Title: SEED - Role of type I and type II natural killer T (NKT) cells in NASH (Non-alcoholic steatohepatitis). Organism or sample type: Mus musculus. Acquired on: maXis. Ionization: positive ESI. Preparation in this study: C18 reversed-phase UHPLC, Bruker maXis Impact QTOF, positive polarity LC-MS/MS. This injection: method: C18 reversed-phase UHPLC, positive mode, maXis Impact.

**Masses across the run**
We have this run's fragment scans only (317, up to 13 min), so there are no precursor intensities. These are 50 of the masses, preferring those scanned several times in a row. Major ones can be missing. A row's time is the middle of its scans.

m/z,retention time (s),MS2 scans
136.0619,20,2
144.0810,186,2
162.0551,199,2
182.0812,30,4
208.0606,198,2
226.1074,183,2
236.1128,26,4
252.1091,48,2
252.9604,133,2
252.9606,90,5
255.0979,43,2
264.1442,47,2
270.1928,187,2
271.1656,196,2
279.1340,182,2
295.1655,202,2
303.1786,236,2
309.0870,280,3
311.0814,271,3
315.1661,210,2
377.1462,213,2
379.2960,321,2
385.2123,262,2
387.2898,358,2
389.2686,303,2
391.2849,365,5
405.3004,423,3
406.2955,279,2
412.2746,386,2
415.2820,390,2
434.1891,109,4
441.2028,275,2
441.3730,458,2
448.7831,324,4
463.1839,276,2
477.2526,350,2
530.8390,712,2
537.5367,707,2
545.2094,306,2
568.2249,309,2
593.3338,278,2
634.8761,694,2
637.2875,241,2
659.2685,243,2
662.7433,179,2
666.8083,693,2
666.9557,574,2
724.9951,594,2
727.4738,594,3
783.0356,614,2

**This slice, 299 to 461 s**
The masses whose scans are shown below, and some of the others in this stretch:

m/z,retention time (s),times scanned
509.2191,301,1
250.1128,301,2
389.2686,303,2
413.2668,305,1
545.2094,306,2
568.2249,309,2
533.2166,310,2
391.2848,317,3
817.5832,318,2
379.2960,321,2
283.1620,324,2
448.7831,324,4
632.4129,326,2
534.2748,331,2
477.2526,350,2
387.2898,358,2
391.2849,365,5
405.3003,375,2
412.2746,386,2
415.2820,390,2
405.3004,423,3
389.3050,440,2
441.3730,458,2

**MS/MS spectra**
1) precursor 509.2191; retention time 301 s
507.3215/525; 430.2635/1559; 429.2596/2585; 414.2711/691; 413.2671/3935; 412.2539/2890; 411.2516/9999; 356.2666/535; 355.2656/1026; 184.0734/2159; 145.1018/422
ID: Likely formula C24H38O8S ([M+Na]+, ion C24H38NaO8S+). Class: Steroids and steroid derivatives.
Candidates for C24H38O8S [M+Na]+, with the chance of each: CC(CCC(=O)O)C1CCC2C3C(O)CC4CC(OS(=O)(=O)O)CCC4(C)C3CC(=O)C12C (in silico), p=0.13; CC(CCC(=O)O)C1CCC2C3C(OS(=O)(=O)O)CC4CC(=O)CCC4(C)C3CC(O)C12C, p=0.13; CC(CCC(=O)O)C1CCC2C3C(=O)CC4CC(O)CCC4(C)C3CC(OS(=O)(=O)O)C12C (in silico), p=0.03; none of these, p=0.71

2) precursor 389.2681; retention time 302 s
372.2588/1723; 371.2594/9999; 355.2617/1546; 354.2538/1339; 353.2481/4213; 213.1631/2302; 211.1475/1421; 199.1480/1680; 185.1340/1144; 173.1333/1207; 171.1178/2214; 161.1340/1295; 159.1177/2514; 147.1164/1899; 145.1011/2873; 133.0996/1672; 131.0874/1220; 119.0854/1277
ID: Composition C24H37O4+; not identified further. Class: Steroids and steroid derivatives.
Candidates, with the chance of each: CC(CCC(=O)OO)C1CCC2C3C(O)CC4CC(O)CCC4(C)C3CC(O)C12C as [M+H-2H2O]+, p=0.07; 3,12-Diketocholanic acid, CC(CCC(=O)O)C1CCC2C3CCC4CC(=O)CCC4(C)C3CC(=O)C12C as [M+H]+, p=0.03; none of these, p=0.90

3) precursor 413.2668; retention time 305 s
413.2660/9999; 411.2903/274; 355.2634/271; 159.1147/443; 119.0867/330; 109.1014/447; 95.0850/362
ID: Likely formula C24H38O4 ([M+Na]+, ion C24H38NaO4+).
Candidates for C24H38O4 [M+Na]+, with the chance of each: 12-Ketolithocholic acid, CC(CCC(=O)O)C1CCC2C3CCC4CC(O)CCC4(C)C3CC(=O)C12C, p=0.48; CC(CCC(=O)O)C1CCC2C3CC(=O)C4CC(O)CCC4(C)C3CCC12C, p=0.08; 7beta-Hydroxy-12-oxo-5beta-cholan-24-oic Acid, CC(CCC(=O)O)C1CCC2C3C(O)CC4CCCCC4(C)C3CC(=O)C12C, p=0.06; none of these, p=0.38

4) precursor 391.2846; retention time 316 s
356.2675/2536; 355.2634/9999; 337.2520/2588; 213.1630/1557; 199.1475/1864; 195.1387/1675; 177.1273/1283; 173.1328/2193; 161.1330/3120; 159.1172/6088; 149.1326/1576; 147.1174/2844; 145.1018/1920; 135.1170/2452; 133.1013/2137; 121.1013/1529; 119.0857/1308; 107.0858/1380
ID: Likely formula C24H38O4 ([M+H]+, ion C24H39O4+). Class: Steroids and steroid derivatives.
Candidates, with the chance of each: CC(CCC(=O)O)C1CCC2C3CC(=O)C4CC(O)CCC4(C)C3CCC12C as [M+H]+, p=0.16; 3beta,7beta-Dihydroxychol-5-en-24-oic Acid, CC(CCC(=O)O)C1CCC2C3C(O)C=C4CC(O)CCC4(C)C3CCC12C as [M+H]+, p=0.06; Muricholic acid, CC(CCC(=O)O)C1CCC2C3C(O)C(O)C4CC(O)CCC4(C)C3CCC12C as [M+H-H2O]+, p=0.04; 12alpha-hydroxy-3-oxo-5beta-cholan-24-oate, CC(CCC(=O)O)C1CCC2C3CCC4CC(=O)CCC4(C)C3CC(O)C12C as [M+H]+, p=0.04; none of these, p=0.70

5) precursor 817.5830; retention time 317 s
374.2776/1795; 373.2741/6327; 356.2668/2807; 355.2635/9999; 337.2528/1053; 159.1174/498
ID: Composition C48H81O10+; not identified further.

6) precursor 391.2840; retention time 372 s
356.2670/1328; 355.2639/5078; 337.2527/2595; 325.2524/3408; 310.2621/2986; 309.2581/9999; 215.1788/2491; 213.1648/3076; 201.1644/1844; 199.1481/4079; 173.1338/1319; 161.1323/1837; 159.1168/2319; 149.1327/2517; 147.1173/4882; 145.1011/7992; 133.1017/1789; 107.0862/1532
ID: C24H38O4, seen as [M+H]+. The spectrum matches 12-Ketolithocholic acid, CC(CCC(=O)O)C1CCC2C3CCC4CC(O)CCC4(C)C3CC(=O)C12C (MSI level 2).

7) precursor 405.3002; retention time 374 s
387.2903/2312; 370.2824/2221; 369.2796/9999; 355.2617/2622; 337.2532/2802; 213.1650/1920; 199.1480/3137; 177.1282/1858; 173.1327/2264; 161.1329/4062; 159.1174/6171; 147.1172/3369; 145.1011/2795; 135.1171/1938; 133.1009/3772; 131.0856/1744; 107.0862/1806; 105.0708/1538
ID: Composition C25H41O4+; not identified further. Class: Steroids and steroid derivatives.

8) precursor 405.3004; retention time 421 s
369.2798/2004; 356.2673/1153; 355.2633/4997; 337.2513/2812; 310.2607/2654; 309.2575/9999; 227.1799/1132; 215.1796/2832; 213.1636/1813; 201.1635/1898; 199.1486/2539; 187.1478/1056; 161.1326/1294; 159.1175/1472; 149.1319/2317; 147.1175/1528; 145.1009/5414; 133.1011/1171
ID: [M+H]+ of methyl (3alpha)-3-hydroxy-12-oxocholan-24-oate (C25H40O4); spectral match. COC(=O)CCC(C)C1CCC2C3CCC4CC(O)CCC4(C)C3CC(=O)C12C. Class: Steroids and steroid derivatives.

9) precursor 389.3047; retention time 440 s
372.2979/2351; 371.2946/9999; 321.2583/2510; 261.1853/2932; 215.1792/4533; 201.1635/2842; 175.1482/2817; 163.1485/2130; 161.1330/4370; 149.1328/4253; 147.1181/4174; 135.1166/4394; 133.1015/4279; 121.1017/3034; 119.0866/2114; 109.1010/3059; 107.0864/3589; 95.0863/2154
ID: Composition C25H41O3+; not identified further. Class: Steroids and steroid derivatives.
Candidates for C25H42O4 [M+H-H2O]+, with the chance of each: Methyl Deoxycholate, COC(=O)CCC(C)C1CCC2C3CCC4CC(O)CCC4(C)C3CC(O)C12C, p=0.23; COC1CCC2(C)C(CCC3C2CC(O)C2(C)C(C(C)CCC(=O)O)CCC32)C1, p=0.03; none of these, p=0.74

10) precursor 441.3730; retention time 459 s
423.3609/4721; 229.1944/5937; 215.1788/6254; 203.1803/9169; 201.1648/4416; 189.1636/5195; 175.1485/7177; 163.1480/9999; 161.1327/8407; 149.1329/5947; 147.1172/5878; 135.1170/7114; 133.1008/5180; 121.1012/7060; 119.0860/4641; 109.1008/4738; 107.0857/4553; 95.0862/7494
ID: Neutral formula C30H48O2 ([M+H]+); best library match Soyaspongenol C, SMILES CC1(C)C=CC2(C)CCC3(C)C(=CCC4C5(C)CCC(O)C(C)(CO)C5CCC43C)C2C1.

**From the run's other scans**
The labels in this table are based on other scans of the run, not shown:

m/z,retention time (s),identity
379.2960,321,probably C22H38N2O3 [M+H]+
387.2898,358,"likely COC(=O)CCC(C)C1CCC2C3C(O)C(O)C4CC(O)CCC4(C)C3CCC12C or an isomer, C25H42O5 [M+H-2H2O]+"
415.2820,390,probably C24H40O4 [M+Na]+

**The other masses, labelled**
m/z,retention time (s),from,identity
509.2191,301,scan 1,probably C24H38O8S [M+Na]+
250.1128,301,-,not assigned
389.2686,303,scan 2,C24H37O4+
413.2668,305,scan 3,probably C24H38O4 [M+Na]+
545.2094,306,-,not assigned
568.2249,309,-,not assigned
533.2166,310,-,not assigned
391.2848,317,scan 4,probably C24H38O4 [M+H]+
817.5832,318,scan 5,C48H81O10+
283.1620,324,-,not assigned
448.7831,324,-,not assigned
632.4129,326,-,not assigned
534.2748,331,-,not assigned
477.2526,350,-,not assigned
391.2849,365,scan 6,"putatively 12-Ketolithocholic acid, C24H38O4 [M+H]+"
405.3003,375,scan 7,C25H41O4+
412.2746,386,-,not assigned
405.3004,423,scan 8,"putatively methyl (3alpha)-3-hydroxy-12-oxocholan-24-oate, C25H40O4 [M+H]+"
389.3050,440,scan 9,C25H41O3+
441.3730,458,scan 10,"putatively Soyaspongenol C, C30H48O2 [M+H]+"